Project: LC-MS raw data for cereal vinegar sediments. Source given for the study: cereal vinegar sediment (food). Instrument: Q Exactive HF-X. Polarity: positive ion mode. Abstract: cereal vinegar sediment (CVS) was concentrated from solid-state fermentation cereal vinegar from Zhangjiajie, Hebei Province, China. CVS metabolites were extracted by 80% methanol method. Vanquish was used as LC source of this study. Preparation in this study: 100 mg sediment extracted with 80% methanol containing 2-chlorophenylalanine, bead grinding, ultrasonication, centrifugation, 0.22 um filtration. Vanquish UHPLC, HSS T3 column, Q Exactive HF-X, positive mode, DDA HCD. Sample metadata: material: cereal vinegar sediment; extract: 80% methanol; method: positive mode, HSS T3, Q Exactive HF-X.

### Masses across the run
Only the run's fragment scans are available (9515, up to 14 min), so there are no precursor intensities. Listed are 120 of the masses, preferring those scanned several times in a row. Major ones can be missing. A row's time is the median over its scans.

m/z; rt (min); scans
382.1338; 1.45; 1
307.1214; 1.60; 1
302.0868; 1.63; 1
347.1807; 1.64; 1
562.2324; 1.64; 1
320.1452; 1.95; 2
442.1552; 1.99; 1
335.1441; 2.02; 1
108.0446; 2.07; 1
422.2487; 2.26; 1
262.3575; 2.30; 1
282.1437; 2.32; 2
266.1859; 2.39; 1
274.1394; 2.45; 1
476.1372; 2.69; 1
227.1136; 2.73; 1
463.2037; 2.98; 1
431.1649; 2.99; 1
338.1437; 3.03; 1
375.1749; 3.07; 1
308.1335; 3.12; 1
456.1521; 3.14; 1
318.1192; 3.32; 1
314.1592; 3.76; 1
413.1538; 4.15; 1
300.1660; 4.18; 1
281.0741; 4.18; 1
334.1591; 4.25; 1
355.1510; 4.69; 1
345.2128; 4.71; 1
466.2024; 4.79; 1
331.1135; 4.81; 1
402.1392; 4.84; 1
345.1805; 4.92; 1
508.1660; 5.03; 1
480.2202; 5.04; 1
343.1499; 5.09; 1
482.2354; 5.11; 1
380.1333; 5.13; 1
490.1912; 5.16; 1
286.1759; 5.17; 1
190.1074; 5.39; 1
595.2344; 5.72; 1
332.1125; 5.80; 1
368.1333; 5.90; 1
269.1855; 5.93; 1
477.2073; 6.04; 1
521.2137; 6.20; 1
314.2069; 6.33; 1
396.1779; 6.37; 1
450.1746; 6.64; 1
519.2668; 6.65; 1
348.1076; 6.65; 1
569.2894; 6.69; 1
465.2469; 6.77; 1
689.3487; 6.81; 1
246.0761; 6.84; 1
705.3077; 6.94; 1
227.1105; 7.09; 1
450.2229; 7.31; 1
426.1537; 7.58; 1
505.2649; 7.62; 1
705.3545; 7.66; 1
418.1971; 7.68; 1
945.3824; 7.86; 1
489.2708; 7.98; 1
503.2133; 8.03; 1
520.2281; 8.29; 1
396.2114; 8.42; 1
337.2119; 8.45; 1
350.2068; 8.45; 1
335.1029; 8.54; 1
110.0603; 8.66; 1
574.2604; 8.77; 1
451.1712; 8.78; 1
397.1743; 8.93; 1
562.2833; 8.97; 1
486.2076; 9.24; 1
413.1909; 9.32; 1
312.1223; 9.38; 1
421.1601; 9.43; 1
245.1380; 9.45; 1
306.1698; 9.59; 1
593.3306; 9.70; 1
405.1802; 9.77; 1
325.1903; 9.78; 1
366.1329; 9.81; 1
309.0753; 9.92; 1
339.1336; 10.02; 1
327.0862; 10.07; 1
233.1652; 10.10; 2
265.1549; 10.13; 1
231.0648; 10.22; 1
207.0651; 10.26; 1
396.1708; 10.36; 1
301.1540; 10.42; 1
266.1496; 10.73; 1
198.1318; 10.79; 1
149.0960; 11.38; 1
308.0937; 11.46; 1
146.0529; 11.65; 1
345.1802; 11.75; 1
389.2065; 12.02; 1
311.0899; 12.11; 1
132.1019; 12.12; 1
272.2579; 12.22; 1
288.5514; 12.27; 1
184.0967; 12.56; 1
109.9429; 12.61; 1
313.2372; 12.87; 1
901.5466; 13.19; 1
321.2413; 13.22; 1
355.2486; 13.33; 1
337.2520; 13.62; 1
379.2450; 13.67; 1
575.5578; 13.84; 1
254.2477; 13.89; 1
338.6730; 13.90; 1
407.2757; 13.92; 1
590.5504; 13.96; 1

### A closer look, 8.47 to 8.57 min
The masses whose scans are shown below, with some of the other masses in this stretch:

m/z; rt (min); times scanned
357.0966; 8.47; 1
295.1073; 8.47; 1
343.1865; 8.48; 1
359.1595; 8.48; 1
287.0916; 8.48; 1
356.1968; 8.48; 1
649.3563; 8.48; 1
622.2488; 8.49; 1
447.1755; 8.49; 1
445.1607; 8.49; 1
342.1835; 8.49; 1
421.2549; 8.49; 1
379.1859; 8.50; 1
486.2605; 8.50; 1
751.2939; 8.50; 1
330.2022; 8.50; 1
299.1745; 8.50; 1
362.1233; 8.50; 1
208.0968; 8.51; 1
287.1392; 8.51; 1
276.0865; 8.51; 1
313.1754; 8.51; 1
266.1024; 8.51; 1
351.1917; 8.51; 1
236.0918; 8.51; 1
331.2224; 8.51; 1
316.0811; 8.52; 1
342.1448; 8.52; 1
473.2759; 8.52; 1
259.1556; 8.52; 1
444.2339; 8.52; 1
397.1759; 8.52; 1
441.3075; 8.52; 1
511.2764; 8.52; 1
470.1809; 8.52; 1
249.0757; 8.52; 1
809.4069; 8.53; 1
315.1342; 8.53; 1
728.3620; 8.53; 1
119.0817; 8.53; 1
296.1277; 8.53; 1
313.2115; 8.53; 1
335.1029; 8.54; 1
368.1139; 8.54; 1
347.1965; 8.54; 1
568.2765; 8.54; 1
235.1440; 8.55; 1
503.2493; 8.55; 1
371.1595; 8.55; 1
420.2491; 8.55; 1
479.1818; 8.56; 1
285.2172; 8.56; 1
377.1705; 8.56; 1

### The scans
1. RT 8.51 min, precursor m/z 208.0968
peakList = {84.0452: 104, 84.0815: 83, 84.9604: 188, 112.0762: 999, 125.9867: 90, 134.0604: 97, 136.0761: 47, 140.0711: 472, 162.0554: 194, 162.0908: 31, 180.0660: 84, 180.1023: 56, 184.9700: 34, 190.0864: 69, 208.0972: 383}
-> Composition C11H14NO3+; not identified further. Estimated probability 1.00.
Annotated peaks: 208.0972 C11H14NO3+ (precursor); 190.0864 C11H12NO2+; 180.1023 C10H14NO2+; 180.0660 C9H10NO3+; 162.0554 C9H8NO2+; 140.0711 C7H10NO2+; 136.0761 C8H10NO+; 134.0604 C8H8NO+; 112.0762 C6H10NO+; 84.0815 C5H10N+; 84.0452 C4H6NO+

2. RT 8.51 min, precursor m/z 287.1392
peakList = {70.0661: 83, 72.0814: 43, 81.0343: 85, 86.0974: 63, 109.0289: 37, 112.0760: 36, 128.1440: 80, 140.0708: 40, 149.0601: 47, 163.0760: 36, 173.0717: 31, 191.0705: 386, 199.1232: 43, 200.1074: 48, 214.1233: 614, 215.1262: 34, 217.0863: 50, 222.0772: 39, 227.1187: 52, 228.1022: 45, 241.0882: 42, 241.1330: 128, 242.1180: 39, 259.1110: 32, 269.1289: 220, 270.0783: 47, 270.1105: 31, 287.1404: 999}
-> Ion C16H19N2O3+, likely [M+H]+ of C16H18N2O3; structure open. Estimated probability 0.84.
Annotated peaks: 287.1404 C16H19N2O3+ (precursor); 269.1289 C16H17N2O2+; 242.1180 C15H16NO2+; 228.1022 C14H14NO2+; 227.1187 C14H15N2O+; 217.0863 C13H13O3+; 214.1233 C14H16NO+; 200.1074 C13H14NO+; 199.1232 C13H15N2+; 191.0705 C11H11O3+; 173.0717 C10H9N2O+; 163.0760 C10H11O2+; 149.0601 C9H9O2+; 140.0708 C7H10NO2+; 112.0760 C6H10NO+; 109.0289 C6H5O2+; 86.0974 C5H12N+; 81.0343 C5H5O+; 72.0814 C4H10N+; 70.0661 C4H8N+

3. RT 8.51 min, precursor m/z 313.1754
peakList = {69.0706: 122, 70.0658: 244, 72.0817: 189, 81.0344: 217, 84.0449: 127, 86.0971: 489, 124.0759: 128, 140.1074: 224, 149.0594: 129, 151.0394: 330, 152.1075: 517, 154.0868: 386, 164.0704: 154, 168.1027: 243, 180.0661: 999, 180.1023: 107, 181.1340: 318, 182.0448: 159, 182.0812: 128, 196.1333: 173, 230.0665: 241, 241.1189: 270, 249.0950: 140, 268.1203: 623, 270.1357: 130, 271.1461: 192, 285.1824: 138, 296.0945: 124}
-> Best ion formula, uncertain: C15H25N2O5+. Estimated probability 0.78.
Annotated peaks: 285.1824 C14H25N2O4+; 270.1357 C13H20NO5+; 241.1189 C11H17N2O4+; 196.1333 C11H18NO2+; 182.0812 C9H12NO3+; 182.0448 C8H8NO4+; 181.1340 C10H17N2O+; 180.1023 C10H14NO2+; 180.0661 C9H10NO3+; 168.1027 C9H14NO2+; 164.0704 C9H10NO2+; 154.0868 C8H12NO2+; 152.1075 C9H14NO+; 151.0394 C8H7O3+; 149.0594 C9H9O2+; 140.1074 C8H14NO+; 124.0759 C7H10NO+; 86.0971 C5H12N+; 84.0449 C4H6NO+; 81.0344 C5H5O+; 72.0817 C4H10N+; 70.0658 C4H8N+; 69.0706 C5H9+

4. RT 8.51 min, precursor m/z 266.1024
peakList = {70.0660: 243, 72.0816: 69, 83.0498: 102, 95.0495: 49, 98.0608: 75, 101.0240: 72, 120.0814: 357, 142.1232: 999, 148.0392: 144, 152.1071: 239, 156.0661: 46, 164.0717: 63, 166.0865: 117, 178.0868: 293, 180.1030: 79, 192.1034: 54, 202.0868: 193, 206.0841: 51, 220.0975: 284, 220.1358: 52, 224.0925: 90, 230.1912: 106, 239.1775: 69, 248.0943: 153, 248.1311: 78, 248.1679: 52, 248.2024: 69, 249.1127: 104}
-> Composition C13H16NO5+; not identified further. Estimated probability 0.99.
Annotated peaks: 224.0925 C11H14NO4+; 220.0975 C12H14NO3+; 202.0868 C12H12NO2+; 192.1034 C11H14NO2+; 180.1030 C10H14NO2+; 178.0868 C10H12NO2+; 166.0865 C9H12NO2+; 164.0717 C9H10NO2+; 156.0661 C7H10NO3+; 152.1071 C9H14NO+; 148.0392 C8H6NO2+; 120.0814 C8H10N+; 101.0240 C4H5O3+; 98.0608 C5H8NO+; 95.0495 C6H7O+; 83.0498 C5H7O+; 72.0816 C4H10N+; 70.0660 C4H8N+

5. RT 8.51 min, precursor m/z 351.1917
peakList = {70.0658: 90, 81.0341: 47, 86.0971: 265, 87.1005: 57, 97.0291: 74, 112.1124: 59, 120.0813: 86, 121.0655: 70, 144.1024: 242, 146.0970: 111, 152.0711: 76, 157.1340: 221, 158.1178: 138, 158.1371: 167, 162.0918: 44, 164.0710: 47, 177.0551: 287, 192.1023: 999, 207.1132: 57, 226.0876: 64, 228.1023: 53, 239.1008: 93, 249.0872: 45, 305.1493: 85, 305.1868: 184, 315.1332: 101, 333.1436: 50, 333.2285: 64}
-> Ion C18H27N2O5+, likely [M+H]+ of C18H26N2O5; structure open. Estimated probability 0.99.
Annotated peaks: 305.1868 C17H25N2O3+; 249.0872 C12H13N2O4+; 207.1132 C11H15N2O2+; 192.1023 C11H14NO2+; 177.0551 C10H9O3+; 164.0710 C9H10NO2+; 162.0918 C10H12NO+; 158.1178 C8H16NO2+; 157.1340 C8H17N2O+; 152.0711 C8H10NO2+; 146.0970 C10H12N+; 144.1024 C7H14NO2+; 121.0655 C8H9O+; 120.0813 C8H10N+; 112.1124 C7H14N+; 97.0291 C5H5O2+; 86.0971 C5H12N+; 81.0341 C5H5O+; 70.0658 C4H8N+

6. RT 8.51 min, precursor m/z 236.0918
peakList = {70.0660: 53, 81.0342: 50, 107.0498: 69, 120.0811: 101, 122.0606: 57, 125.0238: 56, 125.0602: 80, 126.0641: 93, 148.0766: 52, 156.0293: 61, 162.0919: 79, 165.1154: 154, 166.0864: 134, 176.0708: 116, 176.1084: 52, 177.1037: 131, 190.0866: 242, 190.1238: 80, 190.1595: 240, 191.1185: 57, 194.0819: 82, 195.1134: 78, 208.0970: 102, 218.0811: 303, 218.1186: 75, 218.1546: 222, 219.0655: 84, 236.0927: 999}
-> Best ion formula, uncertain: C12H14NO4+. Estimated probability 0.84.
Annotated peaks: 236.0927 C12H14NO4+ (precursor); 219.0655 C12H11O4+; 208.0970 C11H14NO3+; 194.0819 C10H12NO3+; 190.0866 C11H12NO2+; 176.0708 C10H10NO2+; 166.0864 C9H12NO2+; 162.0919 C10H12NO+; 156.0293 C6H6NO4+; 148.0766 C9H10NO+; 125.0602 C7H9O2+; 125.0238 C6H5O3+; 122.0606 C7H8NO+; 120.0811 C8H10N+; 107.0498 C7H7O+; 81.0342 C5H5O+; 70.0660 C4H8N+

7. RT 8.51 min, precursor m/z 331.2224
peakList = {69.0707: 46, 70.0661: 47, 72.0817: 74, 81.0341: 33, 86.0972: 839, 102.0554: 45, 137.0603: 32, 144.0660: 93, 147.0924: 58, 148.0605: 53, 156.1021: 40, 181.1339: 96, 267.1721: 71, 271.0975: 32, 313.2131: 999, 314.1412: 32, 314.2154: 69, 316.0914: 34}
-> Ion C16H31N2O5+, likely [M+H]+ of C16H30N2O5; structure open. Estimated probability 0.84.
Annotated peaks: 313.2131 C16H29N2O4+; 267.1721 C14H23N2O3+; 181.1339 C10H17N2O+; 148.0605 C5H10NO4+; 147.0924 C9H11N2+; 144.0660 C6H10NO3+; 102.0554 C4H8NO2+; 86.0972 C5H12N+; 72.0817 C4H10N+; 70.0661 C4H8N+; 69.0707 C5H9+

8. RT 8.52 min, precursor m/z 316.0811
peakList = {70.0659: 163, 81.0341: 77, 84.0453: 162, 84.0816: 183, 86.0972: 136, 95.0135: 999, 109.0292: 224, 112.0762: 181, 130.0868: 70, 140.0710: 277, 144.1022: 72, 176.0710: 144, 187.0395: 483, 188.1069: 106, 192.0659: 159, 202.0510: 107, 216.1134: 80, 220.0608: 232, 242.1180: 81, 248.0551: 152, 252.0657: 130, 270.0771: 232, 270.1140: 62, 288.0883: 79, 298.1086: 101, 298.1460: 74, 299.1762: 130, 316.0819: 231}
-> Composition C16H14NO6+; not identified further. Estimated probability 0.99.
Annotated peaks: 316.0819 C16H14NO6+ (precursor); 288.0883 C15H14NO5+; 270.0771 C15H12NO4+; 252.0657 C15H10NO3+; 220.0608 C11H10NO4+; 202.0510 C11H8NO3+; 192.0659 C10H10NO3+; 187.0395 C11H7O3+; 176.0710 C10H10NO2+; 109.0292 C6H5O2+; 95.0135 C5H3O2+; 84.0453 C4H6NO+; 81.0341 C5H5O+; 70.0659 C4H8N+

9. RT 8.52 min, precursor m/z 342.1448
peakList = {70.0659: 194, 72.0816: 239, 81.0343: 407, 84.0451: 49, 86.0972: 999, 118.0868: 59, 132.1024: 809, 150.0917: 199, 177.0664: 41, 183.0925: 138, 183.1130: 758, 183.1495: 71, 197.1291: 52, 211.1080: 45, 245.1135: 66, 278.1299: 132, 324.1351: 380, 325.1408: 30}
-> Best ion formula, uncertain: C18H20N3O4+. Estimated probability 0.72.
Annotated peaks: 324.1351 C18H18N3O3+; 278.1299 C17H16N3O+; 211.1080 C10H15N2O3+; 183.1130 C9H15N2O2+; 183.0925 C12H11N2+; 177.0664 C9H9N2O2+; 150.0917 C9H12NO+; 132.1024 C6H14NO2+; 118.0868 C5H12NO2+; 86.0972 C5H12N+; 84.0451 C4H6NO+; 81.0343 C5H5O+; 72.0816 C4H10N+; 70.0659 C4H8N+

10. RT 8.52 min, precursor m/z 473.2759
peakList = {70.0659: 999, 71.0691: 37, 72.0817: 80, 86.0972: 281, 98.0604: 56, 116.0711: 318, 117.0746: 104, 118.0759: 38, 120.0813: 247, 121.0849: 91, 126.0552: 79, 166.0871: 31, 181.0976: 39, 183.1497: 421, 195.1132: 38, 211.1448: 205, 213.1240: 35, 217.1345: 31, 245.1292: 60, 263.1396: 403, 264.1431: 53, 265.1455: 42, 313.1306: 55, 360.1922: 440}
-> Ion C25H37N4O5+, likely [M+H]+ of C25H36N4O5; structure open. Estimated probability 0.96. Likely class: Polypeptides.
Structure candidates for C25H36N4O5 [M+H]+, most likely first: CCC(C)C(N)C(=O)N1CCCC1C(=O)N1CCCC1C(=O)NC(Cc1ccccc1)C(=O)O (in silico) (0.12); CC(C)CC(N)C(=O)N1CCCC1C(=O)N1CCCC1C(=O)NC(Cc1ccccc1)C(=O)O (in silico) (0.06); none of these (0.82)
Annotated peaks: 360.1922 C19H26N3O4+; 313.1306 C16H17N4O3+; 263.1396 C14H19N2O3+; 245.1292 C14H17N2O2+; 211.1448 C11H19N2O2+; 183.1497 C10H19N2O+; 126.0552 C6H8NO2+; 120.0813 C8H10N+; 116.0711 C5H10NO2+; 98.0604 C5H8NO+; 86.0972 C5H12N+; 72.0817 C4H10N+; 70.0659 C4H8N+

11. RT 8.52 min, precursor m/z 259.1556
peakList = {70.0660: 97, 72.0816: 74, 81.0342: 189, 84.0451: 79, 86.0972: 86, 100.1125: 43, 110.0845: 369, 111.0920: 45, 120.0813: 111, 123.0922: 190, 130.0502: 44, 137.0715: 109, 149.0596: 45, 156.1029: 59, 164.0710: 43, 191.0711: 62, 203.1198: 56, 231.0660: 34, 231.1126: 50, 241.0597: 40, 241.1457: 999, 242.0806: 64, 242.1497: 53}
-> Precursor loses H2O to 241.1457. Ranked ion formulas (unconfirmed): C14H19N4O+, score 0.89. The first would be C14H18N4O as [M+H]+. Assuming C14H19N4O+: peaks explained: 241.1457 C14H17N4+, 137.0715 C7H9N2O+, 123.0922 C7H11N2+, 120.0813 C8H10N+, 111.0920 C6H11N2+, 100.1125 C6H14N+, 86.0972 C5H12N+, 84.0451 C4H6NO+, 81.0342 C5H5O+, 72.0816 C4H10N+, 70.0660 C4H8N+.

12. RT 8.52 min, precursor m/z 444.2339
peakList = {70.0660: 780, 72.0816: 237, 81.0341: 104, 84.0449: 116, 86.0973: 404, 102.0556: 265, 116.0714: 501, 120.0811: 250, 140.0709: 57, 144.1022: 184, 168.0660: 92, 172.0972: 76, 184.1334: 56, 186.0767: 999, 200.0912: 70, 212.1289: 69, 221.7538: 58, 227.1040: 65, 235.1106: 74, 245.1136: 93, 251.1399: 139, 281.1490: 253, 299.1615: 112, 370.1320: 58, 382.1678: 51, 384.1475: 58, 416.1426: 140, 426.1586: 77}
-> By mass alone: 168.0660 C8H10NO3+, 144.1022 C7H14NO2+, 140.0709 C7H10NO2+, 120.0811 C8H10N+, 116.0714 C5H10NO2+, 102.0556 C4H8NO2+, 86.0973 C5H12N+, 84.0449 C4H6NO+, 81.0341 C5H5O+, 72.0816 C4H10N+, 70.0660 C4H8N+. Commonly read as 120.0811 (phenylalanine immonium), 86.0973 (leucine or isoleucine immonium), 70.0660 (proline immonium), though other structures fit. Ranked ion formulas (unconfirmed): C20H34N3O8+, score 0.43.

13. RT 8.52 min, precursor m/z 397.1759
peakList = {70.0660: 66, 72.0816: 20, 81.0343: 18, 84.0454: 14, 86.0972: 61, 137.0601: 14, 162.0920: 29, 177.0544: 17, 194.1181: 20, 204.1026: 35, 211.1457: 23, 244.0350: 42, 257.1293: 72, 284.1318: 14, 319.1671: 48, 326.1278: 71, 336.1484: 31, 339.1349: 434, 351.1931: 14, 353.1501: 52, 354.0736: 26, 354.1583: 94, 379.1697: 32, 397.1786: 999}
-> Ion C22H25N2O5+, likely [M+H]+ of C22H24N2O5; structure open. Estimated probability 0.82.
Annotated peaks: 397.1786 C22H25N2O5+ (precursor); 354.1583 C20H22N2O4+•; 353.1501 C20H21N2O4+; 339.1349 C19H19N2O4+; 326.1278 C18H18N2O4+•; 257.1293 C15H17N2O2+; 211.1457 C11H19N2O2+; 204.1026 C12H14NO2+; 194.1181 C11H16NO2+; 162.0920 C10H12NO+; 86.0972 C5H12N+; 81.0343 C5H5O+; 72.0816 C4H10N+; 70.0660 C4H8N+

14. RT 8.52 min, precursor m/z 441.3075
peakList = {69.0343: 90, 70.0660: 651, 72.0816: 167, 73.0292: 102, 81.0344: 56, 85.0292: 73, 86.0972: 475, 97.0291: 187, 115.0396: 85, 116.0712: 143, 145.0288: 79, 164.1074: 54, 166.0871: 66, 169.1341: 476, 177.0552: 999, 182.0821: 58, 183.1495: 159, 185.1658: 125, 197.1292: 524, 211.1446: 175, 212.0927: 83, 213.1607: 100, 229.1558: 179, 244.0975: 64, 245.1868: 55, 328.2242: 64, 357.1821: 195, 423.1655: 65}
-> Ion C22H41N4O5+, likely [M+H]+ of C22H40N4O5; structure open. Estimated probability 0.97.
Annotated peaks: 328.2242 C16H30N3O4+; 245.1868 C12H25N2O3+; 229.1558 C11H21N2O3+; 213.1607 C11H21N2O2+; 212.0927 C10H14NO4+; 211.1446 C11H19N2O2+; 197.1292 C10H17N2O2+; 185.1658 C10H21N2O+; 183.1495 C10H19N2O+; 182.0821 C9H12NO3+; 177.0552 C10H9O3+; 169.1341 C9H17N2O+; 166.0871 C9H12NO2+; 164.1074 C10H14NO+; 145.0288 C9H5O2+; 116.0712 C5H10NO2+; 115.0396 C5H7O3+; 97.0291 C5H5O2+; 86.0972 C5H12N+; 85.0292 C4H5O2+; 81.0344 C5H5O+; 73.0292 C3H5O2+; 72.0816 C4H10N+; 70.0660 C4H8N+; 69.0343 C4H5O+

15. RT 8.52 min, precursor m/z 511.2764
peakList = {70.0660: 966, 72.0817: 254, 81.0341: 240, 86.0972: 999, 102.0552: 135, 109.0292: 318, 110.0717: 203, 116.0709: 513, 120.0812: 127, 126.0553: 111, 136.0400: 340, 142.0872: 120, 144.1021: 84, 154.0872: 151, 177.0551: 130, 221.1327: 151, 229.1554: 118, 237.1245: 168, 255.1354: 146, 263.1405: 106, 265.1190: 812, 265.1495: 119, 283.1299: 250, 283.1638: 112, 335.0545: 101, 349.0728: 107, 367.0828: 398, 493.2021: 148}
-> By mass alone: 154.0872 C8H12NO2+, 142.0872 C7H12NO2+, 126.0553 C6H8NO2+, 120.0812 C8H10N+, 116.0709 C5H10NO2+, 110.0717 C5H8N3+, 109.0292 C6H5O2+, 102.0552 C4H8NO2+, 86.0972 C5H12N+, 81.0341 C5H5O+, 72.0817 C4H10N+, 70.0660 C4H8N+. Commonly read as 110.0717 (histidine immonium), 86.0972 (leucine or isoleucine immonium), 70.0660 (proline immonium), though other structures fit.

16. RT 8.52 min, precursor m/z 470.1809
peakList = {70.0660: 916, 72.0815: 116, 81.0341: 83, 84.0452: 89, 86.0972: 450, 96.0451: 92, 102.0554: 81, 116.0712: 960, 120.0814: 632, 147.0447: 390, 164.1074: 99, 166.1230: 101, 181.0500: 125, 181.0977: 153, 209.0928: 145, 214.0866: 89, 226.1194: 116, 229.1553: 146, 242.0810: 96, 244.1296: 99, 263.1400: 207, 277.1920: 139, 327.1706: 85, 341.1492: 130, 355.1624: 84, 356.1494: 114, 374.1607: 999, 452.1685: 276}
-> By mass alone: 164.1074 C10H14NO+, 120.0814 C8H10N+, 116.0712 C5H10NO2+, 102.0554 C4H8NO2+, 96.0451 C5H6NO+, 86.0972 C5H12N+, 84.0452 C4H6NO+, 81.0341 C5H5O+, 72.0815 C4H10N+, 70.0660 C4H8N+. Commonly read as 120.0814 (phenylalanine immonium), 86.0972 (leucine or isoleucine immonium), 70.0660 (proline immonium), though other structures fit.

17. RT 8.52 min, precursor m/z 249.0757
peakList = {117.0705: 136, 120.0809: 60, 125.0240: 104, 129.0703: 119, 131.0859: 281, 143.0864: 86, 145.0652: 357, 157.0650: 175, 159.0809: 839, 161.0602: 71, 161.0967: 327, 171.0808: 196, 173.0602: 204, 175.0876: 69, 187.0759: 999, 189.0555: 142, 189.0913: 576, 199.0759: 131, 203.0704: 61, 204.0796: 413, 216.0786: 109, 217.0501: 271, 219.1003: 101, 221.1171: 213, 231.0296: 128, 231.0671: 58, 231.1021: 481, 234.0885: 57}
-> Composition C13H13O5+; not identified further. Estimated probability 0.99.
Annotated peaks: 231.0671 C13H11O4+; 217.0501 C12H9O4+; 204.0796 C12H12O3+•; 203.0704 C12H11O3+; 189.0555 C11H9O3+; 187.0759 C12H11O2+; 173.0602 C11H9O2+; 171.0808 C12H11O+; 161.0967 C11H13O+; 161.0602 C10H9O2+; 159.0809 C11H11O+; 157.0650 C11H9O+; 145.0652 C10H9O+; 143.0864 C11H11+; 131.0859 C10H11+; 129.0703 C10H9+; 125.0240 C6H5O3+; 117.0705 C9H9+

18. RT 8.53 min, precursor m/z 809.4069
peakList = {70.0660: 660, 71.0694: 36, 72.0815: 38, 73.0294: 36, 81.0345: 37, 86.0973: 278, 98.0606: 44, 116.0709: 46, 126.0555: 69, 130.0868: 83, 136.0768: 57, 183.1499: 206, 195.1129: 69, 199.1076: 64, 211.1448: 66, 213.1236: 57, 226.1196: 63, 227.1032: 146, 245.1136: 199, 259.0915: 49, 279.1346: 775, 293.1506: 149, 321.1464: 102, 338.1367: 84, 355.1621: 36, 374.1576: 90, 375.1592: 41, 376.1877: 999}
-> By mass alone: 136.0768 C8H10NO+, 130.0868 C6H12NO2+, 126.0555 C6H8NO2+, 86.0973 C5H12N+, 70.0660 C4H8N+. Commonly read as 86.0973 (leucine or isoleucine immonium), 70.0660 (proline immonium), though other structures fit.

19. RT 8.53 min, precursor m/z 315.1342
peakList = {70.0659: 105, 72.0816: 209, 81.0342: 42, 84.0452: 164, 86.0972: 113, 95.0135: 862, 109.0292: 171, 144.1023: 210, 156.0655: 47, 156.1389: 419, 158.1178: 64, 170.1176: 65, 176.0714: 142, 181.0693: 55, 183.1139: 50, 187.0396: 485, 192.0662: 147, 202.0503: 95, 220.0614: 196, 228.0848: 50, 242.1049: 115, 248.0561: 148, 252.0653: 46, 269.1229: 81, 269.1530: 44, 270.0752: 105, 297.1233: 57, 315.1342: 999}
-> Best ion formula, uncertain: C17H19N2O4+. Estimated probability 0.51.
Annotated peaks: 315.1342 C17H19N2O4+ (precursor); 220.0614 C11H10NO4+; 202.0503 C11H8NO3+; 192.0662 C10H10NO3+; 187.0396 C11H7O3+; 183.1139 C9H15N2O2+; 176.0714 C10H10NO2+; 156.0655 C7H10NO3+; 144.1023 C7H14NO2+; 109.0292 C6H5O2+; 95.0135 C5H3O2+; 86.0972 C5H12N+; 84.0452 C4H6NO+; 81.0342 C5H5O+; 72.0816 C4H10N+; 70.0659 C4H8N+

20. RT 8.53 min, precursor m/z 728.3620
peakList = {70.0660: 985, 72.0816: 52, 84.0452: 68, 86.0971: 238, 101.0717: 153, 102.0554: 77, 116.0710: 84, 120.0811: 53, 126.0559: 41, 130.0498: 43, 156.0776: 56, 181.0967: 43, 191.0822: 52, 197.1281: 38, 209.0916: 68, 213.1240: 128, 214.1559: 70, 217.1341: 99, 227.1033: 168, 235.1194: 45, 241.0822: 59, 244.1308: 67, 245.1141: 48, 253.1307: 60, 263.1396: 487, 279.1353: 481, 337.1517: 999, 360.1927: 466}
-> By mass alone: 156.0776 C6H10N3O2+, 120.0811 C8H10N+, 116.0710 C5H10NO2+, 102.0554 C4H8NO2+, 101.0717 C4H9N2O+, 86.0971 C5H12N+, 84.0452 C4H6NO+, 72.0816 C4H10N+, 70.0660 C4H8N+. Commonly read as 86.0971 (leucine or isoleucine immonium), 70.0660 (proline immonium), though other structures fit.

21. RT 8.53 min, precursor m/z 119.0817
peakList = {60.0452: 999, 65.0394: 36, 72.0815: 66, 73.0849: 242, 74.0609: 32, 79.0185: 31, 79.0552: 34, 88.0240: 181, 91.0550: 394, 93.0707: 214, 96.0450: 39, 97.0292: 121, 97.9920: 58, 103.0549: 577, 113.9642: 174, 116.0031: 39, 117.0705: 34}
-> Best ion formula, uncertain: C4H11N2O2+. This spectrum alone may not be enough to confirm it. Much of the strong signal is not assigned to this ion.

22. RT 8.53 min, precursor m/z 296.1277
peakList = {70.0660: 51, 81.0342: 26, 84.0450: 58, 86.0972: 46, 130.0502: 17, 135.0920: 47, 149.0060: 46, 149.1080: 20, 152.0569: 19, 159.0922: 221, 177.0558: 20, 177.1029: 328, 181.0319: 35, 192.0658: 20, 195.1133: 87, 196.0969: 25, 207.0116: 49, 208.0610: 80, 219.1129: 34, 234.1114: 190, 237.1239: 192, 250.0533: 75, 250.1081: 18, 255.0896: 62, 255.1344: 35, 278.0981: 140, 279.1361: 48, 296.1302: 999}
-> By mass alone: 159.0922 C10H11N2+, 149.1080 C9H13N2+, 135.0920 C8H11N2+, 130.0502 C5H8NO3+, 86.0972 C5H12N+, 84.0450 C4H6NO+, 81.0342 C5H5O+, 70.0660 C4H8N+. Commonly read as 159.0922 (tryptophan immonium), 84.0450 (glutamate or glutamine fragment), 70.0660 (proline immonium), though other structures fit.

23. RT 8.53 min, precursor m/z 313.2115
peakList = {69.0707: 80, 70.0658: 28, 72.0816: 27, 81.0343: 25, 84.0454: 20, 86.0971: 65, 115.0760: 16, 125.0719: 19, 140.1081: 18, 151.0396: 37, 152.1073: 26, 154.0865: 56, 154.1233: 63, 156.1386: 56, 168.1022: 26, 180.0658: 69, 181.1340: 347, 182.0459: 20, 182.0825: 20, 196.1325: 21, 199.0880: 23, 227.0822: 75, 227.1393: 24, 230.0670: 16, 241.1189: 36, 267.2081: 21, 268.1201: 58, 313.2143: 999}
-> Best ion formula, uncertain: C16H29N2O4+. Estimated probability 0.56.
Annotated peaks: 313.2143 C16H29N2O4+ (precursor); 267.2081 C15H27N2O2+; 241.1189 C11H17N2O4+; 227.1393 C11H19N2O3+; 182.0825 C9H12NO3+; 181.1340 C10H17N2O+; 168.1022 C9H14NO2+; 156.1386 C9H18NO+; 154.1233 C9H16NO+; 154.0865 C8H12NO2+; 152.1073 C9H14NO+; 151.0396 C8H7O3+; 140.1081 C8H14NO+; 125.0719 C6H9N2O+; 115.0760 C6H11O2+; 86.0971 C5H12N+; 84.0454 C4H6NO+; 81.0343 C5H5O+; 72.0816 C4H10N+; 70.0658 C4H8N+; 69.0707 C5H9+

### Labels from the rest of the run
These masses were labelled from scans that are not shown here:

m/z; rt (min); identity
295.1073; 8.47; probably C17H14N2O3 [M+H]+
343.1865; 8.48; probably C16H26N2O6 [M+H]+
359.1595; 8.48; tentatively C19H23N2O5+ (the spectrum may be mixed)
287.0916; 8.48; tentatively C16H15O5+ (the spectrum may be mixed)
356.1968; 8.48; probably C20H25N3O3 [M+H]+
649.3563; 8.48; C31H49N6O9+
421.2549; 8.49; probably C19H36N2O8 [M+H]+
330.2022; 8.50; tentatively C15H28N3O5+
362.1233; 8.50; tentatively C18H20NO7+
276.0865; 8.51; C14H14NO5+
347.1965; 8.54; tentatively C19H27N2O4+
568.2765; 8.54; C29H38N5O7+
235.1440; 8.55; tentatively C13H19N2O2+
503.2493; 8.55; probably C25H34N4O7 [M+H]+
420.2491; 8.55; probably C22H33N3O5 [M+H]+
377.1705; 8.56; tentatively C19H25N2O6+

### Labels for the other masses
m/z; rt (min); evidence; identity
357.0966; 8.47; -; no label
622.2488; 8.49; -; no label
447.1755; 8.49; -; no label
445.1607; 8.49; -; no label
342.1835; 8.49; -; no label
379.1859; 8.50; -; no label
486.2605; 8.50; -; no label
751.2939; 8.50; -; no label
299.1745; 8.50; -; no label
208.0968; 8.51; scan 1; C11H14NO3+
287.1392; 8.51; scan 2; probably C16H18N2O3 [M+H]+
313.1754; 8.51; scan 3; tentatively C15H25N2O5+
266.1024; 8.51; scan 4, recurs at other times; C13H16NO5+ (perhaps background, or a peak's tail)
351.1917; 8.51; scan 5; probably C18H26N2O5 [M+H]+
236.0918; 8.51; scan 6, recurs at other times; tentatively C12H14NO4+ (perhaps background, or a peak's tail)
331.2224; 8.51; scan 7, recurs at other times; probably C16H30N2O5 [M+H]+ (perhaps background, or a peak's tail)
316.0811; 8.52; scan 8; C16H14NO6+
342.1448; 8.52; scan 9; tentatively C18H20N3O4+
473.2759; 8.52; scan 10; probably C25H36N4O5 [M+H]+
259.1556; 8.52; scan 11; no label
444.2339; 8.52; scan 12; no label
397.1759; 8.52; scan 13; probably C22H24N2O5 [M+H]+
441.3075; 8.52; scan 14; probably C22H40N4O5 [M+H]+
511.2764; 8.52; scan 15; no label
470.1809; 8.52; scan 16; no label
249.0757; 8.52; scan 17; C13H13O5+
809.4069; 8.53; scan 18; no label
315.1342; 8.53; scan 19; tentatively C17H19N2O4+
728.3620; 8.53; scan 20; no label
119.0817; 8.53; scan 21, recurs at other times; tentatively C4H11N2O2+ (the spectrum may be mixed) (perhaps background, or a peak's tail)
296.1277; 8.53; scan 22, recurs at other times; no label (perhaps background, or a peak's tail)
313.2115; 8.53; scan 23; tentatively C16H29N2O4+
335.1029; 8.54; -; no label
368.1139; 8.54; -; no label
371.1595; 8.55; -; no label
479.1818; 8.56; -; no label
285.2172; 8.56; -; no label